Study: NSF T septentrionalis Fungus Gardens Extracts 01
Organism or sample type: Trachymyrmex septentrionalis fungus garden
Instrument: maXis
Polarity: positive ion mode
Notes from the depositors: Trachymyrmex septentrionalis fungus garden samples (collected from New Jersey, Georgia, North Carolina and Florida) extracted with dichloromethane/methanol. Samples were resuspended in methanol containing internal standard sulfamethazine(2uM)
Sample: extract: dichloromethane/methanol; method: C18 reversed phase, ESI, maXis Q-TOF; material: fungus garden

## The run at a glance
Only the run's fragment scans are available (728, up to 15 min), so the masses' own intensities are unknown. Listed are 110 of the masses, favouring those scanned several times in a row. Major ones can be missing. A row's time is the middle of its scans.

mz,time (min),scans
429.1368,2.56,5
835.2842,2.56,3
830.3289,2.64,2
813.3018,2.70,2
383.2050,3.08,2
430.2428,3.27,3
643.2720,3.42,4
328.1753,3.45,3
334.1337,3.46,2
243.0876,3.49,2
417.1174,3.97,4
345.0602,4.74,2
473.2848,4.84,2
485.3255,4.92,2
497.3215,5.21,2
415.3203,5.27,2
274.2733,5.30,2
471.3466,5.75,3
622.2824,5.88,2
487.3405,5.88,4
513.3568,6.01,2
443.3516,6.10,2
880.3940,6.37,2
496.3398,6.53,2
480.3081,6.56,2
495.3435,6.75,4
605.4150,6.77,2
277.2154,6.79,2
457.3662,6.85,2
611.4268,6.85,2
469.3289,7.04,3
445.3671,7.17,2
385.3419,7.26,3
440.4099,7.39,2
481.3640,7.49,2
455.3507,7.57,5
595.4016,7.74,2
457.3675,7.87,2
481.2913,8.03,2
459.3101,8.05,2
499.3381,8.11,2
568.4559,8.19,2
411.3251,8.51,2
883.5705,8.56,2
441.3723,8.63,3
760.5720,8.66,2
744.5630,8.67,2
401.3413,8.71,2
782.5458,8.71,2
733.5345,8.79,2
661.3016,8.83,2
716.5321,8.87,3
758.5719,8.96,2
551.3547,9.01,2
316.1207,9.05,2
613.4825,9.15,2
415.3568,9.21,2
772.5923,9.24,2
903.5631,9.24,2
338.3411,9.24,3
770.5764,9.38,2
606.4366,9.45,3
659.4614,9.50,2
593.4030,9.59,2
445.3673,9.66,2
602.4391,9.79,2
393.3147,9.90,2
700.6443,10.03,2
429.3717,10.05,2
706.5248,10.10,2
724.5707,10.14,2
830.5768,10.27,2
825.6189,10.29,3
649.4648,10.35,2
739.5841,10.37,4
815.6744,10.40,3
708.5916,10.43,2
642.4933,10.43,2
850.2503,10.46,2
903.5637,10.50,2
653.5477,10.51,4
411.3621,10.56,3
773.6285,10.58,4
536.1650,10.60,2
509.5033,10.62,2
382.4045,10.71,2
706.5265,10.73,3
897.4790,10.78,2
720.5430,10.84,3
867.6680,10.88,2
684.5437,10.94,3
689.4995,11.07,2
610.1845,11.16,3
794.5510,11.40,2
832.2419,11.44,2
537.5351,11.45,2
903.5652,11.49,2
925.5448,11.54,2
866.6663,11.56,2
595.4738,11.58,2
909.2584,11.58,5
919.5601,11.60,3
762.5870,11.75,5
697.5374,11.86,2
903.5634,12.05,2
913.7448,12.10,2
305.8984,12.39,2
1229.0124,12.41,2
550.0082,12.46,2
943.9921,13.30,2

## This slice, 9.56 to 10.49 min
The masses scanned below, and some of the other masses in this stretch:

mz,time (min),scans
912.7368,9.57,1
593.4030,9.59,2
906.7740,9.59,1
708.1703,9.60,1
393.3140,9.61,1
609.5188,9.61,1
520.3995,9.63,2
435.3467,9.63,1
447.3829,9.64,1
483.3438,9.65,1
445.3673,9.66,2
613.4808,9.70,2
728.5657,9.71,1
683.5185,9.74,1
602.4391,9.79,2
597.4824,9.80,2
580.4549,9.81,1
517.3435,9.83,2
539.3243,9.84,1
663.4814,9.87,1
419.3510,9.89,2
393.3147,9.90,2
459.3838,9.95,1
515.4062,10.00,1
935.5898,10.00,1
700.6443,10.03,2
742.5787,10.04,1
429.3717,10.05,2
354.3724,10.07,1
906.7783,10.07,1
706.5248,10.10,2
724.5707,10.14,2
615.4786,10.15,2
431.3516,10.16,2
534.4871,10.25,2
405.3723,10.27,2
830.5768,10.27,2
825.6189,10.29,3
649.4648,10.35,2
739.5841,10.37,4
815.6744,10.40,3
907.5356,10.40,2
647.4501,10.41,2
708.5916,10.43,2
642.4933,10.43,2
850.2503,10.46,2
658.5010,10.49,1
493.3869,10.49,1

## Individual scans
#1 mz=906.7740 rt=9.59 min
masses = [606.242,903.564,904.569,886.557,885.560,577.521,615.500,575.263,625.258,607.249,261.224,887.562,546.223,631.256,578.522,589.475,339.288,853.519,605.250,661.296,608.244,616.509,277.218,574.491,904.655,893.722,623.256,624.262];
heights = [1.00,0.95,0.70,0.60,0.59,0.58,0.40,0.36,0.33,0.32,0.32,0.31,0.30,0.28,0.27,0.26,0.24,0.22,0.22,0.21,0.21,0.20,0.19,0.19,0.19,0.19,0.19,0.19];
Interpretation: Tentative composition C55H104NO8+. This spectrum alone may not be enough to confirm it. Much of the strong signal is not assigned to this ion.

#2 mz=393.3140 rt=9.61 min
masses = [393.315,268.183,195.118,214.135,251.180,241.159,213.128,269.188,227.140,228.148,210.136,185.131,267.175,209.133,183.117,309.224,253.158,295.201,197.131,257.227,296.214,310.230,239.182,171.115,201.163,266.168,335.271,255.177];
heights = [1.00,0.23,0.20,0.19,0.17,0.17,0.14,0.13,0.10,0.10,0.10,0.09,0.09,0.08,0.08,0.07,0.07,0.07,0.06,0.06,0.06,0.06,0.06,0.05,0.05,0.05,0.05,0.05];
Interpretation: Tentative composition C28H41O+. Estimated probability 0.84.
Annotated peaks:
m/z 393.315 C28H41O+ precursor
m/z 310.230 C22H30O+•
m/z 296.214 C21H28O+•
m/z 268.183 C19H24O+•
m/z 267.175 C19H23O+
m/z 266.168 C19H22O+•
m/z 257.227 C19H29+
m/z 253.158 C18H21O+
m/z 251.180 C19H23+
m/z 241.159 C17H21O+
m/z 214.135 C15H18O+•
m/z 213.128 C15H17O+
m/z 209.133 C16H17+
m/z 201.163 C15H21+
m/z 197.131 C15H17+
m/z 195.118 C15H15+
m/z 183.117 C14H15+

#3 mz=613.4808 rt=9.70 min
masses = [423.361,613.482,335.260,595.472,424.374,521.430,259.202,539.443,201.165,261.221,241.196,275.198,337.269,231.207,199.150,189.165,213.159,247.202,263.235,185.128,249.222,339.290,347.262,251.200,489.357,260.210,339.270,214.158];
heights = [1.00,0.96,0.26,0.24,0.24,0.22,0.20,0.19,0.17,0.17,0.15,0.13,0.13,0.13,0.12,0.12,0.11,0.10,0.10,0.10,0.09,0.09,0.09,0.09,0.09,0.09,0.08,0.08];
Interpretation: Likely formula C39H64O5 ([M+H]+, ion C39H65O5+). A better scan would help confirm this. Estimated probability 0.78.
Annotated peaks:
m/z 613.482 C39H65O5+ precursor
m/z 595.472 C39H63O4+ (loss of H2O)
m/z 539.443 C36H59O3+ (loss of C3H6O2)
m/z 489.357 C30H49O5+
m/z 423.361 C30H47O+
m/z 339.290 C21H39O3+
m/z 261.221 C18H29O+
m/z 251.200 C16H27O2+
m/z 249.222 C17H29O+
m/z 241.196 C18H25+
m/z 189.165 C14H21+

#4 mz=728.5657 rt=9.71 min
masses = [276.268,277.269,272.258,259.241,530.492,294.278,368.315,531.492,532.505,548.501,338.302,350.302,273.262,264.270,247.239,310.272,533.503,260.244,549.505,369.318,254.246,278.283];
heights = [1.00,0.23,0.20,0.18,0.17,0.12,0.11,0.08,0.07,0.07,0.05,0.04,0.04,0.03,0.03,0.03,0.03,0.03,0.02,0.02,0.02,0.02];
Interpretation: Lipid HexCer 35:2;O3 (C41H77NO9, [M+H]+); chains and positions are not fixed. Estimated probability 0.96.
Annotated peaks:
m/z 548.501 C35H66NO3+
m/z 531.492 C39H63+
m/z 530.492 C35H64NO2+
m/z 368.315 C22H42NO3+
m/z 294.278 C19H36NO+
m/z 276.268 C19H34N+
m/z 272.258 C16H34NO2+
m/z 259.241 C19H31+

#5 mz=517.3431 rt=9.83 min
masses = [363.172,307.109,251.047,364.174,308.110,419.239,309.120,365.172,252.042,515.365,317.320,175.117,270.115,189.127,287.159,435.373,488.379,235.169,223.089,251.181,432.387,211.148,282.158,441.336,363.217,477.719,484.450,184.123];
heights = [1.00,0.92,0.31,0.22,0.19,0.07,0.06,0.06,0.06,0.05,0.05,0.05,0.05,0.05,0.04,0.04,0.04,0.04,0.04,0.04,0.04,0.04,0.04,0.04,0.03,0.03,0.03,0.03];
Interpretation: Likely formula C31H49O4P ([M+H]+, ion C31H50O4P+). Estimated probability 0.91. Class: Organic phosphoric acids and derivatives.
Annotated peaks:
m/z 363.172 C20H28O4P+
m/z 317.320 C23H41+
m/z 307.109 C16H20O4P+
m/z 251.047 C12H12O4P+
m/z 189.127 C13H17O+
Ranked candidates for C31H49O4P [M+H]+:
CC(C)OP(=O)(Oc1ccc(C(C)(C)C)cc1C(C)(C)C)Oc1ccc(C(C)(C)C)cc1C(C)(C)C (in silico) 0.14
CCCOP(=O)(Oc1ccc(C(C)(C)C)cc1C(C)(C)C)Oc1ccc(C(C)(C)C)cc1C(C)(C)C (in silico) 0.06
not listed 0.80

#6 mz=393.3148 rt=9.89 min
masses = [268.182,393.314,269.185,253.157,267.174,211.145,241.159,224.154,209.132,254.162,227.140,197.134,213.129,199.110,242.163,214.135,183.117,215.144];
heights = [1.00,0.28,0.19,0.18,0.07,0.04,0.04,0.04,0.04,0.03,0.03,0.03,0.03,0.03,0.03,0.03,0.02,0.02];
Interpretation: Likely formula C28H40O ([M+H]+, ion C28H41O+). A better scan would help confirm this. Estimated probability 0.79.
Annotated peaks:
m/z 393.314 C28H41O+ precursor
m/z 268.182 C19H24O+•
m/z 267.174 C19H23O+
m/z 253.157 C18H21O+
m/z 241.159 C17H21O+
Ranked candidates for C28H40O [M+H]+:
Ergosta-4,6,8(14),22-tetraen-3-one, CC(C)C(C)C=CC(C)C1CCC2=C3C=CC4=CC(=O)CCC4(C)C3CCC21C 0.22
C=C(C=CC(C)C1CCC2C3=CC=C4CCCCC4(C)C3CCC21C)C(C)C=O 0.05
CC(C)C(C)C=CC(C)C1C=CC2C3=C(CCC21C)C1(C)CCC(=O)CC1=CC3 (in silico) 0.03
not listed 0.70

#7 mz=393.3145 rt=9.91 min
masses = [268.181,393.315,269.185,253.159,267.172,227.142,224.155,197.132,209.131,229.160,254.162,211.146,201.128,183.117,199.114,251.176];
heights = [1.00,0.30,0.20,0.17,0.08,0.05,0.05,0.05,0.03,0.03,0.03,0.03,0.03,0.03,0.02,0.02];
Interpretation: Likely formula C28H40O ([M+H]+, ion C28H41O+). A better scan would help confirm this. Estimated probability 0.79.
Annotated peaks:
m/z 393.315 C28H41O+ precursor
m/z 268.181 C19H24O+•
m/z 253.159 C18H21O+
m/z 227.142 C16H19O+
m/z 197.132 C15H17+
Ranked candidates for C28H40O [M+H]+:
Ergosta-4,6,8(14),22-tetraen-3-one, CC(C)C(C)C=CC(C)C1CCC2=C3C=CC4=CC(=O)CCC4(C)C3CCC21C 0.22
C=C(C=CC(C)C1CCC2C3=CC=C4CCCCC4(C)C3CCC21C)C(C)C=O 0.05
CC(C)C(C)C=CC(C)C1C=CC2C3=C(CCC21C)C1(C)CCC(=O)CC1=CC3 (in silico) 0.03
not listed 0.70

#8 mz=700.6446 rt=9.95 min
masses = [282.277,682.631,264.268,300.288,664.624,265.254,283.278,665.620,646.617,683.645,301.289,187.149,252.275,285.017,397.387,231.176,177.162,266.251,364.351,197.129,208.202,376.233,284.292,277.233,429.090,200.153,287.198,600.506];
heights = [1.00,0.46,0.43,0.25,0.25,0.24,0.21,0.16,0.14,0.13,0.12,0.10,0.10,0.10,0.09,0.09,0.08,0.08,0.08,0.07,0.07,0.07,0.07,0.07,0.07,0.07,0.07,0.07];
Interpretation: The ion is C42H86NO6+.

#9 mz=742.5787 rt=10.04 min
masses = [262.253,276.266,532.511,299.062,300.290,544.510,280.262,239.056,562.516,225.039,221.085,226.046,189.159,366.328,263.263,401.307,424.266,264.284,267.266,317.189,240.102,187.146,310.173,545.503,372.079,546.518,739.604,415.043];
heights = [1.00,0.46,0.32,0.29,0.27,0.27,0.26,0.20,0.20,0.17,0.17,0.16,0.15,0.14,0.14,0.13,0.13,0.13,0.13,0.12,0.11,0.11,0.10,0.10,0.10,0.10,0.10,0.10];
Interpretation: A weak lead: HexCer 36:2;O3, C42H79NO9, [M+H]+. A better scan would help confirm this. Estimated probability 0.58.
Annotated peaks:
m/z 562.516 C36H68NO3+
m/z 544.510 C36H66NO2+
m/z 532.511 C35H66NO2+
m/z 401.307 C29H39N+•
m/z 366.328 C27H42+•
m/z 317.189 C23H25O+
m/z 300.290 C18H38NO2+
m/z 280.262 C18H34NO+
m/z 262.253 C18H32N+
m/z 240.102 C15H14NO2+
m/z 239.056 C11H11O6+
m/z 226.046 C10H10O6+•
m/z 225.039 C10H9O6+

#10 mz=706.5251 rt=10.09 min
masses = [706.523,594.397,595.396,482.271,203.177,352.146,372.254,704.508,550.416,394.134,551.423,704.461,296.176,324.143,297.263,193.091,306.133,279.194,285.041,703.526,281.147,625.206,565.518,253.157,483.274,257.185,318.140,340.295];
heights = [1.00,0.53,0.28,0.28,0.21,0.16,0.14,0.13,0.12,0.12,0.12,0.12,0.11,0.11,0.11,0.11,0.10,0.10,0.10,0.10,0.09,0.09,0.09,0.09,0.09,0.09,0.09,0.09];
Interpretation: Tentative composition C41H72NO8+.

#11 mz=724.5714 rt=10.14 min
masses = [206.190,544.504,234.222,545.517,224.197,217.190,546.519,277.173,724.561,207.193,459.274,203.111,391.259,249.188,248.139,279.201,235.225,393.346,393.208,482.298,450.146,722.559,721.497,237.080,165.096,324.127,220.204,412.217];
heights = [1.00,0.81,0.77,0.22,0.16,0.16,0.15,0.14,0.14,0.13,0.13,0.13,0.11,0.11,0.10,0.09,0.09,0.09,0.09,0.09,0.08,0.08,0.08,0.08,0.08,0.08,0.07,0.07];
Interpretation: Probably HexCer 36:3;O2, C42H77NO8, as [M+H]+. Estimated probability 0.74.
Annotated peaks:
m/z 545.517 C36H67NO2+•
m/z 234.222 C16H28N+
m/z 206.190 C14H24N+

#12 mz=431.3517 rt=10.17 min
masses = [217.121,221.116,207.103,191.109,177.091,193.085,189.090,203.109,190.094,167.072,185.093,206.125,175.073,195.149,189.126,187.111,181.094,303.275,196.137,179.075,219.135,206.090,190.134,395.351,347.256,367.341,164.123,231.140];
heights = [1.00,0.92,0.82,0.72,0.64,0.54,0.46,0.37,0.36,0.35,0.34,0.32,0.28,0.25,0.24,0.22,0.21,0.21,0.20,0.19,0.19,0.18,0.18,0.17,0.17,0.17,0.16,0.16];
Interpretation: Tentative composition C28H47O3+.

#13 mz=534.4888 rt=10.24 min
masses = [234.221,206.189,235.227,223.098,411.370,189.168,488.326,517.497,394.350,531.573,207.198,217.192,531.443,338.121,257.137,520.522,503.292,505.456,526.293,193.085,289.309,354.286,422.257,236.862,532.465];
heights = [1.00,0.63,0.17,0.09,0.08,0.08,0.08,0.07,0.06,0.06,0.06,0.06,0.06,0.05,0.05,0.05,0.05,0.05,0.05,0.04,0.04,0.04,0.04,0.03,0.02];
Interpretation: A weak lead: Cer 34:3;O2, C34H63NO3, [M+H]+. Estimated probability 0.57.
Annotated peaks:
m/z 234.221 C16H28N+
m/z 206.189 C14H24N+
m/z 193.085 C11H13O3+

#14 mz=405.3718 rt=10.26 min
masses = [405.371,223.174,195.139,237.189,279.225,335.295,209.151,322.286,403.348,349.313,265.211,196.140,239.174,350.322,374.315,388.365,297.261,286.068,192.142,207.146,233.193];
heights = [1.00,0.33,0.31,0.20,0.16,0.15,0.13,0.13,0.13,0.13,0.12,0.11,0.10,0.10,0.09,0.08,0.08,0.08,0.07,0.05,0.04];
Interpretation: Tentative composition C27H49O2+. A better scan would help confirm this.

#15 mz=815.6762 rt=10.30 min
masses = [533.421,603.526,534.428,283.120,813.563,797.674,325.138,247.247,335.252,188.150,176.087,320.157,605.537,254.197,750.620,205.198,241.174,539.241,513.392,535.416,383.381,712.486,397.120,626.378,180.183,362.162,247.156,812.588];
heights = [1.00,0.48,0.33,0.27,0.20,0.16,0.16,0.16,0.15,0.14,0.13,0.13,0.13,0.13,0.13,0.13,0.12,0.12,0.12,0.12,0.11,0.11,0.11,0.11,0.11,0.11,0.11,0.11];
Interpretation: Tentative composition C51H91O7+.

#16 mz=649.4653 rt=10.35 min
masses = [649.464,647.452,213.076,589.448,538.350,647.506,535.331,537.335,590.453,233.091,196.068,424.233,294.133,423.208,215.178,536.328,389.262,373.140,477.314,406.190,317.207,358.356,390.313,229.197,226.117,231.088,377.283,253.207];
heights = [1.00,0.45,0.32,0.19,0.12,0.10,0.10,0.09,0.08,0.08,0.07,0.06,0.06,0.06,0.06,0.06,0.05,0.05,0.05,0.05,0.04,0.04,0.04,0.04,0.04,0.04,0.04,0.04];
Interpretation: Tentative composition C36H66NaO8+. Another ion of the same compound would help confirm this.

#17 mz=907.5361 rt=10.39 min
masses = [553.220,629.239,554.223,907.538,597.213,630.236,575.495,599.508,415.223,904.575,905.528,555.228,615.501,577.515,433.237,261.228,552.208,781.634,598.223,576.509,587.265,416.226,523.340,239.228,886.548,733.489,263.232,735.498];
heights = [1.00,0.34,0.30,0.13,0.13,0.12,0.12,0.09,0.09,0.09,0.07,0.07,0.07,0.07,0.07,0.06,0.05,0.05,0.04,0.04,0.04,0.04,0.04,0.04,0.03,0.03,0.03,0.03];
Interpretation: Likely formula C55H72N4O6 ([M+Na]+, ion C55H72N4NaO6+). A better scan would help confirm this. Estimated probability 0.70.
Annotated peaks:
m/z 907.538 C55H72N4NaO6+ precursor
m/z 598.223 C38H32NO6+
m/z 597.213 C34H30N4NaO5+
m/z 575.495 C39H63N2O+
m/z 553.220 C33H30N4NaO3+
m/z 552.208 C30H31N3NaO6+
m/z 261.228 C12H29N4O2+

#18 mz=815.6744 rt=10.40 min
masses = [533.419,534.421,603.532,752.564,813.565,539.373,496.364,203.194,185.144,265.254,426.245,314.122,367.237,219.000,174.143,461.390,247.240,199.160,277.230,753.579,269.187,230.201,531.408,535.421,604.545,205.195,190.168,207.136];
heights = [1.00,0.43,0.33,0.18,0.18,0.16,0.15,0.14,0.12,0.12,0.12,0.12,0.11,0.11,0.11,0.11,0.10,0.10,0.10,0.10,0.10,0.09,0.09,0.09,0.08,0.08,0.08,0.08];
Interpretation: Tentative composition C51H91O7+. Much of the strong signal is not assigned to this ion.

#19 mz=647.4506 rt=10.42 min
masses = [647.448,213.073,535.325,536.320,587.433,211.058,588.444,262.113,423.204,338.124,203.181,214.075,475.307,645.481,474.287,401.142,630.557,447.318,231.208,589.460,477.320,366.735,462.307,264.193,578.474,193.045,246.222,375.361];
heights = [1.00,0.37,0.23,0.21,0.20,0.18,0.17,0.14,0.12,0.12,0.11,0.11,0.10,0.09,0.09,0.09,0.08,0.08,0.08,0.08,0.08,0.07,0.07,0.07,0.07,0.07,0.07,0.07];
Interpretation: Tentative composition C36H64NaO8+. A better scan would help confirm this.

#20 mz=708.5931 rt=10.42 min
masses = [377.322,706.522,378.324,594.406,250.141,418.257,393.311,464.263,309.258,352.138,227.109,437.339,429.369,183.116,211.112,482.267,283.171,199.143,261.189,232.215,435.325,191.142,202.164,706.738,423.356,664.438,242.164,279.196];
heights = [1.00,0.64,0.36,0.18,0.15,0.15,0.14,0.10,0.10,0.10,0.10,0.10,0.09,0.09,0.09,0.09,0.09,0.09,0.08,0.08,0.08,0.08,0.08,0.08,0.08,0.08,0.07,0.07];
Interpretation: Tentative composition C46H78NO4+. A better scan would help confirm this. Much of the strong signal is not assigned to this ion.

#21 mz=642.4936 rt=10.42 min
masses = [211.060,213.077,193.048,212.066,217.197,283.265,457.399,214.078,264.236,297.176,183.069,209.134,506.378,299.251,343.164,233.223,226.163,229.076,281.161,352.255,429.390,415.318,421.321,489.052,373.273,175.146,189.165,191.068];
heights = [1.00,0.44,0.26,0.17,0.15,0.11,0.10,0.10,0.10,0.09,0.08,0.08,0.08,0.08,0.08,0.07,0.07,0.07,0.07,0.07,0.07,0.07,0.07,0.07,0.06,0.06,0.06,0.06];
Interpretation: Likely formula C36H64O8 ([M+NH4]+, ion C36H68NO8+). Another ion of the same compound would help confirm this. Estimated probability 0.77.
Annotated peaks:
m/z 213.077 C10H13O5+
m/z 211.060 C10H11O5+

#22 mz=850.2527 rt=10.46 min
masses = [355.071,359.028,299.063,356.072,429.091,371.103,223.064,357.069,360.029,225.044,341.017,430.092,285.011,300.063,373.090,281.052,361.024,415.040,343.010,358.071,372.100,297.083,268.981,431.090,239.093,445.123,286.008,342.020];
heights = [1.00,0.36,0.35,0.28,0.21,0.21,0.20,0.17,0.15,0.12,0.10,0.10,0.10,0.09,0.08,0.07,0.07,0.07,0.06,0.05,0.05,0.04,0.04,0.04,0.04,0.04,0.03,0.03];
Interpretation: Reads as siloxane background ion. Estimated probability 0.95.

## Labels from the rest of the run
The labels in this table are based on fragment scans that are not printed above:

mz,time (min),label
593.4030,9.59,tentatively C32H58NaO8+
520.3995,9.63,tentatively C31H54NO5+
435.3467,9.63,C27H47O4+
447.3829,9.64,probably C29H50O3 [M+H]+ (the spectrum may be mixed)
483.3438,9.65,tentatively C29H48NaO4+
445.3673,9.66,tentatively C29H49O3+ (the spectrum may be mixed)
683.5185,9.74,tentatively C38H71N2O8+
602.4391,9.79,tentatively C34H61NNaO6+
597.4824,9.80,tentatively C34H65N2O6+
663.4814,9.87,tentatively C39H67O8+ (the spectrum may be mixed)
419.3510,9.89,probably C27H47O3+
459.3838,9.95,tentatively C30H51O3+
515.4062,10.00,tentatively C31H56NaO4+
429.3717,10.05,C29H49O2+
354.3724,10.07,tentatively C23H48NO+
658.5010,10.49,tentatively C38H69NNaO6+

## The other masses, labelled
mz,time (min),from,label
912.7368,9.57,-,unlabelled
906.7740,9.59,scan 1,tentatively C55H104NO8+ (the spectrum may be mixed)
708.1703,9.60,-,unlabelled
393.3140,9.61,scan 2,tentatively C28H41O+
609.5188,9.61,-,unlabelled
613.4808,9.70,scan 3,probably C39H64O5 [M+H]+
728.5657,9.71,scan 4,"HexCer 35:2;O3, C41H77NO9 [M+H]+"
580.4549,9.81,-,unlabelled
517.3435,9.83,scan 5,probably C31H49O4P [M+H]+
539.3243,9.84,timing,probably [M+Na]+ of the molecule that gives 517.3435 (C31H49O4P)
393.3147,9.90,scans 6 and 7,probably C28H40O [M+H]+
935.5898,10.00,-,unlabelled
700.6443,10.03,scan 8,probably C42H86NO6+
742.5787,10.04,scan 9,"tentatively HexCer 36:2;O3, C42H79NO9 [M+H]+"
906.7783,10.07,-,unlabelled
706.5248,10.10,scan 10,tentatively C41H72NO8+
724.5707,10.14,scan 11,"likely HexCer 36:3;O2, C42H77NO8 [M+H]+"
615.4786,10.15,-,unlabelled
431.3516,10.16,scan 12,tentatively C28H47O3+
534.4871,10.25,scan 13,"tentatively Cer 34:3;O2, C34H63NO3 [M+H]+"
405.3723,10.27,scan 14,tentatively C27H49O2+
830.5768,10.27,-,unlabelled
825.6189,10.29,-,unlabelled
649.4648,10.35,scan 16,tentatively C36H66NaO8+
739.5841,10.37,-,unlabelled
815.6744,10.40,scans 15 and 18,tentatively C51H91O7+
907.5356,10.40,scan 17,probably C55H72N4O6 [M+Na]+
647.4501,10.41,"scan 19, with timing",probably [M+Na]+ of the molecule that gives 642.4933 (C36H64O8)
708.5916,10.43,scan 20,tentatively C46H78NO4+ (the spectrum may be mixed)
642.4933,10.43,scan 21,probably C36H64O8 [M+NH4]+
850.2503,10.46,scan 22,probably a siloxane background ion
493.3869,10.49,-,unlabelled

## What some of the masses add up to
- At 9.83 min, 2 masses probably come from one molecule, C31H49O4P: 517.3435 [M+H]+ and 539.3243 [M+Na]+.
- At 10.43 min, 2 masses probably come from one molecule, C36H64O8: 642.4933 [M+NH4]+ and 647.4501 [M+Na]+.